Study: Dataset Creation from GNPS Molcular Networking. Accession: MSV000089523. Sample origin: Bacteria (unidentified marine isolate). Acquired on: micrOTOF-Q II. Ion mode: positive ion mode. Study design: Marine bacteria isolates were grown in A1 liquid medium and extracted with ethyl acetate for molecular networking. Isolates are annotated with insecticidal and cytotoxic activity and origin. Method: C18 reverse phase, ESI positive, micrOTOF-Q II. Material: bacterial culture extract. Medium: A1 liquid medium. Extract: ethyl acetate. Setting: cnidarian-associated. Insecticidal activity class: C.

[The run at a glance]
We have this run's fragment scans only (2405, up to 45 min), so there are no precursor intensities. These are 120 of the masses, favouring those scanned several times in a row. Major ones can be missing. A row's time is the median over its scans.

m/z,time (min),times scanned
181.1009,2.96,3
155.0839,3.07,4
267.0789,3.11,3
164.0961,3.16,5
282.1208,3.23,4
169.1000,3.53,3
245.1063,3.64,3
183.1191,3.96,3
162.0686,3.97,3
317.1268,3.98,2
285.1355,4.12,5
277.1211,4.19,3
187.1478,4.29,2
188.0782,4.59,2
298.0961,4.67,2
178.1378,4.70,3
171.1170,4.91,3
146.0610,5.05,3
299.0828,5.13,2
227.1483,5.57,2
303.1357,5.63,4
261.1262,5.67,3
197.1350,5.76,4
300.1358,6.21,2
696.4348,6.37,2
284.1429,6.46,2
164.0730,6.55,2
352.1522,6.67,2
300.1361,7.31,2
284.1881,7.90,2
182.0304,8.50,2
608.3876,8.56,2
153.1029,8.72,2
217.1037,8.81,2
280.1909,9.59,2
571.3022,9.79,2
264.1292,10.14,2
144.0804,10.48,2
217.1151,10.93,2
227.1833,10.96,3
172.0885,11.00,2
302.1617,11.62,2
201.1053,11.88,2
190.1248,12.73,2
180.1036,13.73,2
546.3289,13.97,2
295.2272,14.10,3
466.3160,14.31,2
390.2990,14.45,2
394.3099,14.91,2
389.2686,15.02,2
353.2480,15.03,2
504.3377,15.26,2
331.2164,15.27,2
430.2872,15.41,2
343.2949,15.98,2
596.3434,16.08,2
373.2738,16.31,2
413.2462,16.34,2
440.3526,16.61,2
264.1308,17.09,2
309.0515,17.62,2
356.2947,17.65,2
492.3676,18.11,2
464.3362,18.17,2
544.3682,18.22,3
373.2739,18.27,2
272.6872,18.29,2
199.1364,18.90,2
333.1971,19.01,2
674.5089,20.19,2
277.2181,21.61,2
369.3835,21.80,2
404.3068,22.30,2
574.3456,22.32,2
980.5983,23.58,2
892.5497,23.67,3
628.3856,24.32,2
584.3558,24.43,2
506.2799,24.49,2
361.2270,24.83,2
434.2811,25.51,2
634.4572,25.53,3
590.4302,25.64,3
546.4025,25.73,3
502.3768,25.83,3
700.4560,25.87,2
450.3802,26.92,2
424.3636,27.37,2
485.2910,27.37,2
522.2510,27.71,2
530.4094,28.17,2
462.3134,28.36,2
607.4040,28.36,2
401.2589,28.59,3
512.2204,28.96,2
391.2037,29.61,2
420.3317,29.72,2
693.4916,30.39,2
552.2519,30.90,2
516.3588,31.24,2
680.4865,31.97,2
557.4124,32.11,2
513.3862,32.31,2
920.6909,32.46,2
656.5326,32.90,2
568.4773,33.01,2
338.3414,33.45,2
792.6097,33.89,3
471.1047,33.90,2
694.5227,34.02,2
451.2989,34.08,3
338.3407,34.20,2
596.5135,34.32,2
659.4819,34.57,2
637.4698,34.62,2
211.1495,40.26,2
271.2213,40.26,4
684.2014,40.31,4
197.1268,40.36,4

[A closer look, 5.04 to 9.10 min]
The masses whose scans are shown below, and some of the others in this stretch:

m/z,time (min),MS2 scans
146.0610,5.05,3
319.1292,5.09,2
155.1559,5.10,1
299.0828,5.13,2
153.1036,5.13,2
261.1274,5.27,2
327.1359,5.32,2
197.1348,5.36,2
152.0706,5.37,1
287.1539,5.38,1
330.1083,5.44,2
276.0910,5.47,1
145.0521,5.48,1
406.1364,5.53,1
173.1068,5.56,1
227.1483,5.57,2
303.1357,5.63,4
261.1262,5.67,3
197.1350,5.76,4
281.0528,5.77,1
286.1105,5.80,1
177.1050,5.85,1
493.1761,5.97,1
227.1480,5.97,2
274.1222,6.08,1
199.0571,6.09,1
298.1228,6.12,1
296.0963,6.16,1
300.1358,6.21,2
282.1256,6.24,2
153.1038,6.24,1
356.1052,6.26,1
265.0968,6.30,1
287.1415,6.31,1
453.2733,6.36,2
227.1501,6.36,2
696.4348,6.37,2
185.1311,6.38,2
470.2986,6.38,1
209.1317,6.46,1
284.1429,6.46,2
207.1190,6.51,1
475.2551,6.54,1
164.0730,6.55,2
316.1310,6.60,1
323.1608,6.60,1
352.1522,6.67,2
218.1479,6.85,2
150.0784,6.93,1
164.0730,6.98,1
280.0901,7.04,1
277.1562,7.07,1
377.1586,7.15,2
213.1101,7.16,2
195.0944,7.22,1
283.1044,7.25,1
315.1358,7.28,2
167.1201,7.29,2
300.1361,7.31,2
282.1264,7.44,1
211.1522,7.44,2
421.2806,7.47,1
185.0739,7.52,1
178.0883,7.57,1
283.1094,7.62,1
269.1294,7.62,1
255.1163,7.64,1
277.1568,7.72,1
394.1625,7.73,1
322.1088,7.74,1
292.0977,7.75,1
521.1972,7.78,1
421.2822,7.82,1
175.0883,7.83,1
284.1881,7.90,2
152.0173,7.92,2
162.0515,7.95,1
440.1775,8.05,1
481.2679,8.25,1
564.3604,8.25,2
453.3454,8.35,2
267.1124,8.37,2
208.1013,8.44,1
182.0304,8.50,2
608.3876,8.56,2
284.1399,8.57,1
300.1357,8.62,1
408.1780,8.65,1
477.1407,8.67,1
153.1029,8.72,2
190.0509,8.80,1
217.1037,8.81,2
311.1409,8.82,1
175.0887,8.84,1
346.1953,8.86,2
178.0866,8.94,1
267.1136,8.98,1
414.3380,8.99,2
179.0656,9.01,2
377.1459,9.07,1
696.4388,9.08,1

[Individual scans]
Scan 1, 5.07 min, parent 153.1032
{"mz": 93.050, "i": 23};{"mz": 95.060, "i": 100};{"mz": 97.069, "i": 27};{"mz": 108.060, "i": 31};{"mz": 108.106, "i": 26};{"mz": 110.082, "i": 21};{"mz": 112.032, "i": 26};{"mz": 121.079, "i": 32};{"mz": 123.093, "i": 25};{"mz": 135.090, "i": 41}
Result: Tentative composition C8H13N2O+. A better scan would help confirm this.

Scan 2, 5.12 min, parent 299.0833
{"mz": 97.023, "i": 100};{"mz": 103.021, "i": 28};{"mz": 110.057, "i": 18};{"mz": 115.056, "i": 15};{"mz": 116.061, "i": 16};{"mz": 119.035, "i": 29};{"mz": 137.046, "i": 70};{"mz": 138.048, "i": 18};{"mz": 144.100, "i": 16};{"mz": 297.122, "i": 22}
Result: Tentative composition C11H15N4O4S+. A better scan would help confirm this.
Annotated peaks:
- 103.021 = C4H7OS+
- 115.056 = C6H11S+
- 119.035 = C5H3N4+
- 137.046 = C5H5N4O+

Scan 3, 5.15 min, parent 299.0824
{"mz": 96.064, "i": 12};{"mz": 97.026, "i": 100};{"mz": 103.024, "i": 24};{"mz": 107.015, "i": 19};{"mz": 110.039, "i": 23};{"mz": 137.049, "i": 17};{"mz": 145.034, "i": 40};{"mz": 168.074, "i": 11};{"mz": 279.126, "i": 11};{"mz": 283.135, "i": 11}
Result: Tentatively 5'-Methylthioinosine, CSCC1OC(n2cnc3c(=O)[nH]cnc32)C(O)C1O or a related isomer (C11H14N4O4S, [M+H]+). A better scan would help confirm this.
Annotated peaks:
- 107.015 = C3H7O2S+
- 168.074 = C7H10N3O2+
Possible structures for C11H14N4O4S [M+H]+ (probability):
- 5'-Methylthioinosine, CSCC1OC(n2cnc3c(=O)[nH]cnc32)C(O)C1O, p=27%
- CSC1OC(Cn2cnc3c(=O)[nH]cnc32)C(O)C1O, p=6%
- none of these, p=67%

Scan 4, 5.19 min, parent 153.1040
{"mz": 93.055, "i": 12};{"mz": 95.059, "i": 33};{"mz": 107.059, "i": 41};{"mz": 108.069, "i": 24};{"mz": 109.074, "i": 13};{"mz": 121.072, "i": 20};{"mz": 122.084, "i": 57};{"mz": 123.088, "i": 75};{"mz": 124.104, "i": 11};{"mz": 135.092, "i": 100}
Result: Ion C8H13N2O+, likely [M+H]+ of C8H12N2O; structure open. A better scan would help confirm this.
Annotated peaks:
- 95.059 = C5H7N2+ loss of C3H6O
- 107.059 = C6H7N2+ loss of C2H6O
- 109.074 = C6H9N2+ loss of C2H4O
- 135.092 = C8H11N2+ loss of H2O
Possible structures for C8H12N2O [M+H]+ (probability):
- 2-(3,6-dimethylpyrazin-2-yl)ethanol, Cc1cnc(C)c(CCO)n1, p=28%
- 2-(5,6-dimethylpyrazin-2-yl)ethanol, Cc1ncc(CCO)nc1C, p=6%
- Cc1cnc(CCO)c(C)n1 (in silico), p=5%
- none of these, p=61%

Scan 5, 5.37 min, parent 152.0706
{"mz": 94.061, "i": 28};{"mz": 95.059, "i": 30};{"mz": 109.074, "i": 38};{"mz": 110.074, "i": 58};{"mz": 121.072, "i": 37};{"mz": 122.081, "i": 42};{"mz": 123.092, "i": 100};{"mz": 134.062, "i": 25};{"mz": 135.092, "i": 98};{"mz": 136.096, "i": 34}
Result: Tentative composition C8H10NO2+. Much of the strong signal is not assigned to this ion.

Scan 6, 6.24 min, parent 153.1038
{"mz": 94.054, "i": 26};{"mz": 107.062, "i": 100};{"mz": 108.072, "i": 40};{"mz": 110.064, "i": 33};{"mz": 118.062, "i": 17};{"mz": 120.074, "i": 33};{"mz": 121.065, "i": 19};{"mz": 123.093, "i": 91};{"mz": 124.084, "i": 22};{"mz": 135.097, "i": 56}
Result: Tentative composition C8H13N2O+. A better scan would help confirm this. Much of the strong signal is not assigned to this ion.

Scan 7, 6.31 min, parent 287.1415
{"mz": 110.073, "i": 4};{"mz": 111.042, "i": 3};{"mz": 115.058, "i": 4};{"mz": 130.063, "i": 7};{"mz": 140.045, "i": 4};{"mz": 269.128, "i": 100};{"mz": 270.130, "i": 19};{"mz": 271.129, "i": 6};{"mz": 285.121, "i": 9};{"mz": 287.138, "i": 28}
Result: Tentative composition C16H19N2O3+.
Annotated peaks:
- 130.063 = C9H8N+
- 269.128 = C16H17N2O2+ loss of H2O
- 287.138 = C16H19N2O3+ precursor
Possible structures for C16H18N2O3 [M+H]+ (probability):
- Pilosine, Cn1cncc1CC1COC(=O)C1C(O)c1ccccc1, p=25%
- none of these, p=75%

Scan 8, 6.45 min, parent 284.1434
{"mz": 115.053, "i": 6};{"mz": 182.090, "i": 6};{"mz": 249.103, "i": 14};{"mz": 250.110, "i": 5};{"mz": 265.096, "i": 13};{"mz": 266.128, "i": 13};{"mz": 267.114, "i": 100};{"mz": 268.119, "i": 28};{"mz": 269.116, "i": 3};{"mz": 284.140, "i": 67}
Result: Reads as metal adduct ion.

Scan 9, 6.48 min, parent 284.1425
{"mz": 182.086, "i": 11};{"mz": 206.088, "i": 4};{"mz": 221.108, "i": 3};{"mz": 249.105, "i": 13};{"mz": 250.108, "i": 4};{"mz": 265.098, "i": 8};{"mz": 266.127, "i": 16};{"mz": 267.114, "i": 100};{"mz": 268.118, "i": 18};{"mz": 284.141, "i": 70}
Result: Reads as metal adduct ion.

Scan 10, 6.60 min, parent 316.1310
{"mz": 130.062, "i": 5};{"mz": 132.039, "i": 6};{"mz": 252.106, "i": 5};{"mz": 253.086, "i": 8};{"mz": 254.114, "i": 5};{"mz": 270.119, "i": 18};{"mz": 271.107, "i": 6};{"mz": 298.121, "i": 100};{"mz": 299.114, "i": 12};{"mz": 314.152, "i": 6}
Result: Tentative composition C16H18N3O4+. A better scan would help confirm this.

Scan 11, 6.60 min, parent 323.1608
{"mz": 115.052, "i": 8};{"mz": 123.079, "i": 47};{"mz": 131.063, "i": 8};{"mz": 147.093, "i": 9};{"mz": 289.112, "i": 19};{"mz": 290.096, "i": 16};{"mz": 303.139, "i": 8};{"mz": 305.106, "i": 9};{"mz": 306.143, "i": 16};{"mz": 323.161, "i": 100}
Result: Tentative composition C16H23N2O5+. A better scan would help confirm this.

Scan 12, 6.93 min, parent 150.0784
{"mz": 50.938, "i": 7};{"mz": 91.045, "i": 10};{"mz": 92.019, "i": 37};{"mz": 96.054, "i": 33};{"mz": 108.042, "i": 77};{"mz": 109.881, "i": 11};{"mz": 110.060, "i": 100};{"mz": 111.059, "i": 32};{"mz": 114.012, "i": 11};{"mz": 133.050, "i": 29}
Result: Tentatively CNc1ncnc2nc[nH]c12 (C6H7N5, [M+H]+).
Annotated peaks:
- 96.054 = C4H6N3+ loss of C2H2N2
- 133.050 = C6H5N4+ loss of NH3
Possible structures for C6H7N5 [M+H]+ (probability):
- CNc1ncnc2nc[nH]c12, p=57%
- 3-methyladenine, Cn1cnc(=N)c2nc[nH]c21, p=3%
- 2-[(4-aminopyrimidin-5-yl)amino]acetonitrile, N#CCNc1cncnc1N, p=3%
- none of these, p=37%

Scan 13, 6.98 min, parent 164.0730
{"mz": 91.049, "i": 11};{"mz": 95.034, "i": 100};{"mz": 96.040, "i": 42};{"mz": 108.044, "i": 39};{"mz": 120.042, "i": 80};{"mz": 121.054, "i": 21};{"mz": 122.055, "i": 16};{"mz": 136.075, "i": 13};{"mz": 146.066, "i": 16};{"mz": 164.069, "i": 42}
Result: Ion C9H10NO2+, likely [M+H]+ of C9H9NO2; structure open. Much of the strong signal is not assigned to this ion.

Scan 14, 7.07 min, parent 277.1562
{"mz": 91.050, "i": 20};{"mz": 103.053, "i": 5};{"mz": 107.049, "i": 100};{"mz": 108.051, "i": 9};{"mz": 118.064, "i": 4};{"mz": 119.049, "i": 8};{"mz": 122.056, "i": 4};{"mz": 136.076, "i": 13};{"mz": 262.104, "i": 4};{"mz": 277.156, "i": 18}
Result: Tentatively Cyclo(Tyr-Leu), CC(C)CC1NC(=O)C(Cc2ccc(O)cc2)NC1=O or a related isomer (C15H20N2O3, [M+H]+). Class: Carboxylic acids and derivatives.
Annotated peaks:
- 91.050 = C2H7N2O2+
- 103.053 = C8H7+
- 107.049 = C7H7O+
- 119.049 = C8H7O+
- 136.076 = C8H10NO+
- 277.156 = C15H21N2O3+ precursor

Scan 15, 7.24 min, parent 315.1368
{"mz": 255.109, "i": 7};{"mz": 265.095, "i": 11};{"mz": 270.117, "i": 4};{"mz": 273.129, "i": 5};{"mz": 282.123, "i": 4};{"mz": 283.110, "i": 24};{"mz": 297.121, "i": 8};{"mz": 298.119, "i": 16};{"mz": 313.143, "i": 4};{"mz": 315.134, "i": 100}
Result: Ion C17H19N2O4+, likely [M+H]+ of C17H18N2O4; structure open. A better scan would help confirm this.
Annotated peaks:
- 255.109 = C15H15N2O2+ loss of C2H4O2
- 265.095 = C16H13N2O2+
- 283.110 = C16H15N2O3+ loss of CH4O
- 297.121 = C17H17N2O3+ loss of H2O
- 315.134 = C17H19N2O4+ precursor

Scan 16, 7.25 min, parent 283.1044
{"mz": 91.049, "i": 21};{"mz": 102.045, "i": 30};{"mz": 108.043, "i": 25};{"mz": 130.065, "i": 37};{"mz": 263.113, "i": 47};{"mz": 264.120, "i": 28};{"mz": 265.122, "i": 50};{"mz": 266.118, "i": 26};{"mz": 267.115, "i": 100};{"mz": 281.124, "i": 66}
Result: Tentative composition C14H16N2NaO3+. Another ion of the same compound would help confirm this.

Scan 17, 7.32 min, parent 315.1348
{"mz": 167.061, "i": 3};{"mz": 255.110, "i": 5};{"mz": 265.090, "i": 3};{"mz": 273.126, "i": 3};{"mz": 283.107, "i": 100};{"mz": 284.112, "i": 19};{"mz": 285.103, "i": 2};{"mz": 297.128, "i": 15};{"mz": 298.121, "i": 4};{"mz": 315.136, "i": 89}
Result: Ion C17H19N2O4+, likely [M+H]+ of C17H18N2O4; structure open. Class: Harmala alkaloids.
Annotated peaks:
- 255.110 = C15H15N2O2+ loss of C2H4O2
- 283.107 = C16H15N2O3+ loss of CH4O
- 315.136 = C17H19N2O4+ precursor

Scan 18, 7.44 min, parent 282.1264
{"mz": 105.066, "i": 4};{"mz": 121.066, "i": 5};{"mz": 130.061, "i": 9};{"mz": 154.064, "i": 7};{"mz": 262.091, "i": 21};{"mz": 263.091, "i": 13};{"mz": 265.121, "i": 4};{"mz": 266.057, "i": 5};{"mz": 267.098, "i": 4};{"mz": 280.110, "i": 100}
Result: Tentative composition C16H16N3O2+. Another ion of the same compound would help confirm this.

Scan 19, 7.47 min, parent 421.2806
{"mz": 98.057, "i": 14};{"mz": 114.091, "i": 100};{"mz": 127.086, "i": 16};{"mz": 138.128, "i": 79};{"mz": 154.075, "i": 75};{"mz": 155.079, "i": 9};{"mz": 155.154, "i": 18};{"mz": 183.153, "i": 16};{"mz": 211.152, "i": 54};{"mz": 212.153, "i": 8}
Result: Tentative composition C22H37N4O4+.
Annotated peaks:
- 114.091 = C6H12NO+
- 127.086 = C6H11N2O+
- 138.128 = C9H16N+
- 155.154 = C9H19N2+
- 211.152 = C10H19N4O+

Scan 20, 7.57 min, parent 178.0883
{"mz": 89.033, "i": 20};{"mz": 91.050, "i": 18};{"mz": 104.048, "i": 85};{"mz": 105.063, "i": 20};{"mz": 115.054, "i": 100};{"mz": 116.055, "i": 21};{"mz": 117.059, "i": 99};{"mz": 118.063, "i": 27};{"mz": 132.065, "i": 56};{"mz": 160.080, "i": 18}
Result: Ion C10H12NO2+, likely [M+H]+ of C10H11NO2; structure open. Much of the strong signal is not assigned to this ion.

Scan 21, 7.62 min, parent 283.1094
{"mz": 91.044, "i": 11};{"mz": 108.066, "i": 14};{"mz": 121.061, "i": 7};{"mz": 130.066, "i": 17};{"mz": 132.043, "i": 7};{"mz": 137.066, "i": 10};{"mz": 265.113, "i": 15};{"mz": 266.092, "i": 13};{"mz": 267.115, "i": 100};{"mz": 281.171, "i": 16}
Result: Tentative composition C16H15N2O3+. A better scan would help confirm this.

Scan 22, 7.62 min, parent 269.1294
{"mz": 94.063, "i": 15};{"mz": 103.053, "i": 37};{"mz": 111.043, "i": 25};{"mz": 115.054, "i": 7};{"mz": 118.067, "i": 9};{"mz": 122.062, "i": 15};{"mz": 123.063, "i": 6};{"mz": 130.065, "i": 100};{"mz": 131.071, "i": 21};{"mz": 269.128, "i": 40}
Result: Ion C16H17N2O2+, likely [M+H]+ of C16H16N2O2; structure open.
Annotated peaks:
- 94.063 = C6H8N+
- 103.053 = C8H7+
- 111.043 = C6H7O2+
- 115.054 = C9H7+
- 130.065 = C9H8N+

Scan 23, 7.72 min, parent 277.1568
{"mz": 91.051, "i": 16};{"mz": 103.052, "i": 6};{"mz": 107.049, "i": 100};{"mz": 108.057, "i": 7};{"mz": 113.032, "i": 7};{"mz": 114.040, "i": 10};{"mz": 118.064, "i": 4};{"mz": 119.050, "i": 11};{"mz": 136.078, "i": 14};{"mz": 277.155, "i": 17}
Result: [M+H]+ of C15H20N2O3; probably Cyclo(Tyr-Leu), CC(C)CC1NC(=O)C(Cc2ccc(O)cc2)NC1=O or a near isomer. Class: Carboxylic acids and derivatives.
Annotated peaks:
- 91.051 = C2H7N2O2+
- 107.049 = C7H7O+
- 119.050 = C8H7O+
- 277.155 = C15H21N2O3+ precursor

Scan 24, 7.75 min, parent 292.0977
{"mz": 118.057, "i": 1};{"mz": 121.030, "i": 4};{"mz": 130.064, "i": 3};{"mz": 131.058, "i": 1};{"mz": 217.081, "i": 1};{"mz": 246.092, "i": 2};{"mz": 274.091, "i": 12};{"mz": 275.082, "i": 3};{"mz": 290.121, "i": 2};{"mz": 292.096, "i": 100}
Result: The ion is C18H14NO3+. A better scan would help confirm this.

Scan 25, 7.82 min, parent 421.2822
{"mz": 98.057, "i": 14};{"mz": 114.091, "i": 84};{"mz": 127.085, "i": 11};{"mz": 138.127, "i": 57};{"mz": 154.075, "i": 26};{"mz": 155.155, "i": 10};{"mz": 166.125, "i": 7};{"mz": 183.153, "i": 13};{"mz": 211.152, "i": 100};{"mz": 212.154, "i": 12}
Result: Tentative composition C22H37N4O4+.
Annotated peaks:
- 114.091 = C6H12NO+
- 127.085 = C6H11N2O+
- 138.127 = C9H16N+
- 155.155 = C9H19N2+

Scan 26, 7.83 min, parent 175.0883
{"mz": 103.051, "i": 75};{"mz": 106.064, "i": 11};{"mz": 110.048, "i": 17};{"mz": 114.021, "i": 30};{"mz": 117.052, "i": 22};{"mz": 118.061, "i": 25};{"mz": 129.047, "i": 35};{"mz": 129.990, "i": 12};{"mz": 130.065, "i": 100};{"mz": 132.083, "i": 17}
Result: Ion C10H11N2O+, likely [M+H]+ of C10H10N2O; structure open. Much of the strong signal is not assigned to this ion.

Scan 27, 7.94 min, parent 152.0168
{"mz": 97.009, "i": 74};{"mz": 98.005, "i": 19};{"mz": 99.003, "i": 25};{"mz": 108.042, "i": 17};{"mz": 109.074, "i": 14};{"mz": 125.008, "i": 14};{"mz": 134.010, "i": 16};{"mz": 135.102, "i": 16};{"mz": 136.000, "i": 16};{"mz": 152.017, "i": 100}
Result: Tentative composition C7H6NOS+.

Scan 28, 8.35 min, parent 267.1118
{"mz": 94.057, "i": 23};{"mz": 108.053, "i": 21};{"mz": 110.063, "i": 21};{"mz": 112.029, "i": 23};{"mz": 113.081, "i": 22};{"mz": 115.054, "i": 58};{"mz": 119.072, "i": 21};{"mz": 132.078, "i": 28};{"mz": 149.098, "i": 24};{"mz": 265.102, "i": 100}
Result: Tentative composition C16H15N2O2+. A better scan would help confirm this. Much of the strong signal is not assigned to this ion.

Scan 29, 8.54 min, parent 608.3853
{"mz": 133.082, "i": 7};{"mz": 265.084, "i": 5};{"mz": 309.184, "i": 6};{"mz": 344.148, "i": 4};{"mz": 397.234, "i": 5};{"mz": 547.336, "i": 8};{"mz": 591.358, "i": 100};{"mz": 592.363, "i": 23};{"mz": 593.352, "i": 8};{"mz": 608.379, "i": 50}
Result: Tentatively HO-PEG13-OH, OCCOCCOCCOCCOCCOCCOCCOCCOCCOCCOCCOCCOCCO (C26H54O14, [M+NH4]+). A better scan would help confirm this.
Annotated peaks:
- 265.084 = C17H13O3+
- 309.184 = C21H25O2+
- 547.336 = C24H51O13+ loss of C2H7NO
- 591.358 = C26H55O14+ loss of NH3
- 608.379 = C26H58NO14+ precursor
Possible structures for C26H54O14 [M+NH4]+ (probability):
- HO-PEG13-OH, OCCOCCOCCOCCOCCOCCOCCOCCOCCOCCOCCOCCOCCO, p=68%
- none of these, p=32%

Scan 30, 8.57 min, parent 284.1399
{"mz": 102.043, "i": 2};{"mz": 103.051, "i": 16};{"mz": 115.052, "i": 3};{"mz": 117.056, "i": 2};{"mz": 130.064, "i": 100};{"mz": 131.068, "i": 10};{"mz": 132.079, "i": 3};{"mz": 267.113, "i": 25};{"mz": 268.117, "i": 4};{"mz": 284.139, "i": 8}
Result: Tentatively cyclo(L-Trp-L-Pro), O=C1NC(Cc2c[nH]c3ccccc23)C(=O)N2CCCC12 or a related isomer (C16H17N3O2, [M+H]+).
Annotated peaks:
- 103.051 = C3H7N2O2+
- 130.064 = C9H8N+
- 267.113 = C16H15N2O2+ loss of NH3
- 284.139 = C16H18N3O2+ precursor
Possible structures for C16H17N3O2 [M+H]+ (probability):
- cyclo(L-Trp-L-Pro), O=C1NC(Cc2c[nH]c3ccccc23)C(=O)N2CCCC12, p=46%
- none of these, p=54%

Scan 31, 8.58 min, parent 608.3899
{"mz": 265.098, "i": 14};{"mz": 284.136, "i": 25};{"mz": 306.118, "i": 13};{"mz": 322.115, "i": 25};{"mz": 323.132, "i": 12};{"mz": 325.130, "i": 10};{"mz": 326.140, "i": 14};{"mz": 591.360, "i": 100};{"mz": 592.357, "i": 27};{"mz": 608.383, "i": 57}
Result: Tentative composition C26H58NO14+. A better scan would help confirm this.
Annotated peaks:
- 306.118 = C12H20NO8+
- 322.115 = C12H20NO9+
- 323.132 = C13H23O9+
- 591.360 = C26H55O14+ loss of NH3
- 592.357 = C25H54NO14+ loss of CH4
- 608.383 = C26H58NO14+ precursor

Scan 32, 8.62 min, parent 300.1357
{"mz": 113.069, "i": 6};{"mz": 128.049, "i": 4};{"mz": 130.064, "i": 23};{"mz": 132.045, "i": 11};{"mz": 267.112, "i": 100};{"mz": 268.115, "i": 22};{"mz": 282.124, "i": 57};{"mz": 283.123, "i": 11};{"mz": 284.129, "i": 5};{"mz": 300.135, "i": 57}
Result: Ion C16H18N3O3+, likely [M+H]+ of C16H17N3O3; structure open.

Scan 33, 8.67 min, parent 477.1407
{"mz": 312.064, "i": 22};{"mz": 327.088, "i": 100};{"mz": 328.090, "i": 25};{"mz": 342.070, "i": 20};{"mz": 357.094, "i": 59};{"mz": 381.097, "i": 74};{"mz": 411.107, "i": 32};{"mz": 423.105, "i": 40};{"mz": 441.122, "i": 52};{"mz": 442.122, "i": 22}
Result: [M+H]+ of C23H24O11; probably COc1cc(-c2cc(=O)c3c(O)c(C4OC(CO)C(O)C(O)C4O)c(OC)cc3o2)ccc1O or a near isomer.
Annotated peaks:
- 357.094 = C19H17O7+
- 381.097 = C21H17O7+
- 411.107 = C22H19O8+
- 423.105 = C23H19O8+ loss of 3 H2O

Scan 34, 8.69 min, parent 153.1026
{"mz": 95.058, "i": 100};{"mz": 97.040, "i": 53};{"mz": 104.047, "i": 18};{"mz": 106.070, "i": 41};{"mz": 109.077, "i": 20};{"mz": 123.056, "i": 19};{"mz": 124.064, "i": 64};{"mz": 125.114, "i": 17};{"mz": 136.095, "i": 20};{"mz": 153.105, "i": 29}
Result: Ion C8H13N2O+, likely [M+H]+ of C8H12N2O; structure open.

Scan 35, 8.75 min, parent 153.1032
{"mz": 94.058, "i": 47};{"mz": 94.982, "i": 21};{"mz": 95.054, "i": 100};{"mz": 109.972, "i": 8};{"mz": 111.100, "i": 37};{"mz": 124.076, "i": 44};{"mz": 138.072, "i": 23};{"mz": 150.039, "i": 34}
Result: Tentative composition C8H13N2O+. A better scan would help confirm this. Much of the strong signal is not assigned to this ion.

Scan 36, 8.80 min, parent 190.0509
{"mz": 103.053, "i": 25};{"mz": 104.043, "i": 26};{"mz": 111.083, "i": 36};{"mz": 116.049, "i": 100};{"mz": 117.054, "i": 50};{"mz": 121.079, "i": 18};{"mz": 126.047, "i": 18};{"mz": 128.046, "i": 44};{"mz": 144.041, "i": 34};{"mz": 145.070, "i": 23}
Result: Ion C10H8NO3+, likely [M+H]+ of C10H7NO3; structure open. Much of the strong signal is not assigned to this ion.

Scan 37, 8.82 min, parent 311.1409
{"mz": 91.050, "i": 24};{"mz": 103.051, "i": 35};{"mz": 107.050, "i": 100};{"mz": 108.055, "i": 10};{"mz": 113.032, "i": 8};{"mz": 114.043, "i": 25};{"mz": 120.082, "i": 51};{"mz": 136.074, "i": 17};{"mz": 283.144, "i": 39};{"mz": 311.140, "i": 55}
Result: [M+H]+ of C18H18N2O3; probably cyclo(L-Tyr-Phe), O=C1NC(Cc2ccc(O)cc2)C(=O)NC1Cc1ccccc1 or a near isomer. Class: Carboxylic acids and derivatives.
Annotated peaks:
- 91.050 = C2H7N2O2+
- 103.051 = C3H7N2O2+
- 107.050 = C7H7O+
- 113.032 = C4H5N2O2+
- 120.082 = C8H10N+
- 136.074 = C8H10NO+
- 283.144 = C17H19N2O2+ loss of CO
- 311.140 = C18H19N2O3+ precursor

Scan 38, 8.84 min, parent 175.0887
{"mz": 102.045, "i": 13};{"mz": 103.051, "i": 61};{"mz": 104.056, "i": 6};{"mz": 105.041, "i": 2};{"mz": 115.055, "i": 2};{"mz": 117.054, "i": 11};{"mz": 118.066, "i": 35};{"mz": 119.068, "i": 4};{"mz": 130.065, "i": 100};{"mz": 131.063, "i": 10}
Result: Ion C10H11N2O+, likely [M+H]+ of C10H10N2O; structure open.
Annotated peaks:
- 118.066 = C8H8N+ loss of C2H3NO
- 130.065 = C9H8N+ loss of CH3NO
Possible structures for C10H10N2O [M+H]+ (probability):
- indole-3-acetamide, NC(=O)Cc1c[nH]c2ccccc12, p=12%
- (NE)-N-[2-(1H-indol-3-yl)ethylidene]hydroxylamine, ON=CCc1c[nH]c2ccccc12, p=5%
- none of these, p=83%

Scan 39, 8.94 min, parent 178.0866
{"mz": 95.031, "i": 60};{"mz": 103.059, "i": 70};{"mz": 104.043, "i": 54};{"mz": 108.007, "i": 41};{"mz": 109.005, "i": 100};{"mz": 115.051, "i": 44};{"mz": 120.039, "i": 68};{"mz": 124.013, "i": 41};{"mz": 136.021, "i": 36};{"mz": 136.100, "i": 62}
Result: Tentative composition C10H12NO2+. Much of the strong signal is not assigned to this ion.

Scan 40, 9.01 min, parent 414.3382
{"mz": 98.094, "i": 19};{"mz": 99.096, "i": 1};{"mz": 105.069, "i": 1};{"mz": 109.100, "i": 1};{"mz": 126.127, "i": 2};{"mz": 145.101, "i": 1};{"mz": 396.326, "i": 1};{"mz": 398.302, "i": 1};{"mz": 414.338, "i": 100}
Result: Ion C27H44NO2+, likely [M+H]+ of C27H43NO2; structure open.

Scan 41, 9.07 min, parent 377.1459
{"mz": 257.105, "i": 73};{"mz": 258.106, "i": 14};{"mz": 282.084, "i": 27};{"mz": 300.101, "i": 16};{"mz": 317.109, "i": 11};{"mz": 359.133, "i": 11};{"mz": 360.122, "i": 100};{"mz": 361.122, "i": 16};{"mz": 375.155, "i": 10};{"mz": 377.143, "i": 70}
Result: Likely Riboflavin, Cc1cc2nc3c(=O)[nH]c(=O)nc-3n(CC(O)C(O)C(O)CO)c2cc1C (C17H20N4O6, [M+H]+).
Annotated peaks:
- 257.105 = C13H13N4O2+ (*Cn1c2nc(=O)[nH]c(=O)c-2nc2cc(C)c(C)cc21)
- 282.084 = C15H12N3O3+
- 317.109 = C16H17N2O5+ loss of CH4N2O
- 359.133 = C17H19N4O5+ loss of H2O
- 360.122 = C17H18N3O6+ loss of NH3
- 377.143 = C17H21N4O6+ precursor
Possible structures for C17H20N4O6 [M+H]+ (probability):
- Riboflavin, Cc1cc2nc3c(=O)[nH]c(=O)nc-3n(CC(O)C(O)C(O)CO)c2cc1C, p=73%
- Cc1cc(CC(O)C(O)C(O)CO)c2nc3[nH]c(=O)[nH]c(=O)c3nc2c1C, p=5%
- none of these, p=22%

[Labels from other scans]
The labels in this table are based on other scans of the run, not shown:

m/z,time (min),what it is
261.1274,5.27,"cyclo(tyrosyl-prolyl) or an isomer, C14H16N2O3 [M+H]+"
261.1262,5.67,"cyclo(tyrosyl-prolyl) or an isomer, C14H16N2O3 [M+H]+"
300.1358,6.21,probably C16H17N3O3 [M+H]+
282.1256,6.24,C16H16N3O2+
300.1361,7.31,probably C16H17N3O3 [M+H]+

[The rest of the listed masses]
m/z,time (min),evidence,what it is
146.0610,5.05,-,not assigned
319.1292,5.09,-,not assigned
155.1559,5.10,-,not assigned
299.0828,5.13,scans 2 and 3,"tentatively 5'-Methylthioinosine or an isomer, C11H14N4O4S [M+H]+"
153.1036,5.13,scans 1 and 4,probably C8H12N2O [M+H]+
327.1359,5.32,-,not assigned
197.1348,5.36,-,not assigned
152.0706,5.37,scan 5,tentatively C8H10NO2+ (the spectrum may be mixed)
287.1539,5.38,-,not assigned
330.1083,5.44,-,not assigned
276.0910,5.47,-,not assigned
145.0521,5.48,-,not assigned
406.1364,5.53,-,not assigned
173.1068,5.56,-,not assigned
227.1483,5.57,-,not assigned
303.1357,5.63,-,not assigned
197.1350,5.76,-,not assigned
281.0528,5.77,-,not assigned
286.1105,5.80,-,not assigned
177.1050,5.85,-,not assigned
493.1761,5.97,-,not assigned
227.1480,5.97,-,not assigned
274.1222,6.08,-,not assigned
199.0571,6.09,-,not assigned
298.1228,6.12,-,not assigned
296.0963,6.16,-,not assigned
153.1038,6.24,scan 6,tentatively C8H13N2O+ (the spectrum may be mixed)
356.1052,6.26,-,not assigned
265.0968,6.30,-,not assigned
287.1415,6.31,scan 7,tentatively C16H19N2O3+
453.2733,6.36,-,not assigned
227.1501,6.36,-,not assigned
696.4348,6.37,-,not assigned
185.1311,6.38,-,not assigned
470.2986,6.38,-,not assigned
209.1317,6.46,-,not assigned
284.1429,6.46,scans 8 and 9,probably a metal adduct ion
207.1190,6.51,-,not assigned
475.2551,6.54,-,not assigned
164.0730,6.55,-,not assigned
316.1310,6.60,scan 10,tentatively C16H18N3O4+
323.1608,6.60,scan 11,tentatively C16H23N2O5+
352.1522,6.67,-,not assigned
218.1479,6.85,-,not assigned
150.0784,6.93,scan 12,"tentatively CNc1ncnc2nc[nH]c12, C6H7N5 [M+H]+"
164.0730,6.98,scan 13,probably C9H9NO2 [M+H]+ (the spectrum may be mixed)
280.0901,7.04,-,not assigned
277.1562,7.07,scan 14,"tentatively Cyclo(Tyr-Leu) or an isomer, C15H20N2O3 [M+H]+"
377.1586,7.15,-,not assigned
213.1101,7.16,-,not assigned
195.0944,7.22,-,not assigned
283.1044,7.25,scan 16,tentatively C14H16N2NaO3+
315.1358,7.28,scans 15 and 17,probably C17H18N2O4 [M+H]+
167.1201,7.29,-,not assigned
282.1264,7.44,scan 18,tentatively C16H16N3O2+
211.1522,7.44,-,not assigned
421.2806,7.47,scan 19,tentatively C22H37N4O4+
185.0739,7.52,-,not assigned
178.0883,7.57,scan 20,probably C10H11NO2 [M+H]+ (the spectrum may be mixed)
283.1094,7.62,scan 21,tentatively C16H15N2O3+
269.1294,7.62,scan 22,probably C16H16N2O2 [M+H]+
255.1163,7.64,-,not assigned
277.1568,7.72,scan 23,"likely Cyclo(Tyr-Leu) or an isomer, C15H20N2O3 [M+H]+"
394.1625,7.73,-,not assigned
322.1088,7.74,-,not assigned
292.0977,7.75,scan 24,probably C18H14NO3+
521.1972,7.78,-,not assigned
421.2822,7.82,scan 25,tentatively C22H37N4O4+
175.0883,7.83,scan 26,probably C10H10N2O [M+H]+ (the spectrum may be mixed)
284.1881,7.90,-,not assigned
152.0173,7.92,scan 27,tentatively C7H6NOS+
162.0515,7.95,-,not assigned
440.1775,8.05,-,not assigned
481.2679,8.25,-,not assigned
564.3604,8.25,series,"probably a PEG-type polymer or detergent, in a series with steps of C2H4O"
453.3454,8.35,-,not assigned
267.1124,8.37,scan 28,tentatively C16H15N2O2+ (the spectrum may be mixed)
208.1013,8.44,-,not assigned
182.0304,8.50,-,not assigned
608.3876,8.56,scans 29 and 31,"tentatively HO-PEG13-OH, C26H54O14 [M+NH4]+, usually a lab contaminant"
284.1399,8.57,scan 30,"tentatively cyclo(L-Trp-L-Pro) or an isomer, C16H17N3O2 [M+H]+"
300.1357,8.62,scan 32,probably C16H17N3O3 [M+H]+
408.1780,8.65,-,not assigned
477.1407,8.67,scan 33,"likely COc1cc(-c2cc(=O)c3c(O)c(C4OC(CO)C(O)C(O)C4O)c(OC)cc3o2)ccc1O or an isomer, C23H24O11 [M+H]+"
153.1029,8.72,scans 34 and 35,probably C8H12N2O [M+H]+
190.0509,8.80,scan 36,probably C10H7NO3 [M+H]+ (the spectrum may be mixed)
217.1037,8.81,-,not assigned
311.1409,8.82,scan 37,"likely cyclo(L-Tyr-Phe) or an isomer, C18H18N2O3 [M+H]+"
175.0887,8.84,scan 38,probably C10H10N2O [M+H]+
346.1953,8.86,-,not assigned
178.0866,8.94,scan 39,tentatively C10H12NO2+ (the spectrum may be mixed)
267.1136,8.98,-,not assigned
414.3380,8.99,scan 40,probably C27H43NO2 [M+H]+
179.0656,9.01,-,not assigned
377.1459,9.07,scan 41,"likely Riboflavin, C17H20N4O6 [M+H]+"
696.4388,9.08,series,"probably a PEG-type polymer or detergent, in a series with steps of C2H4O"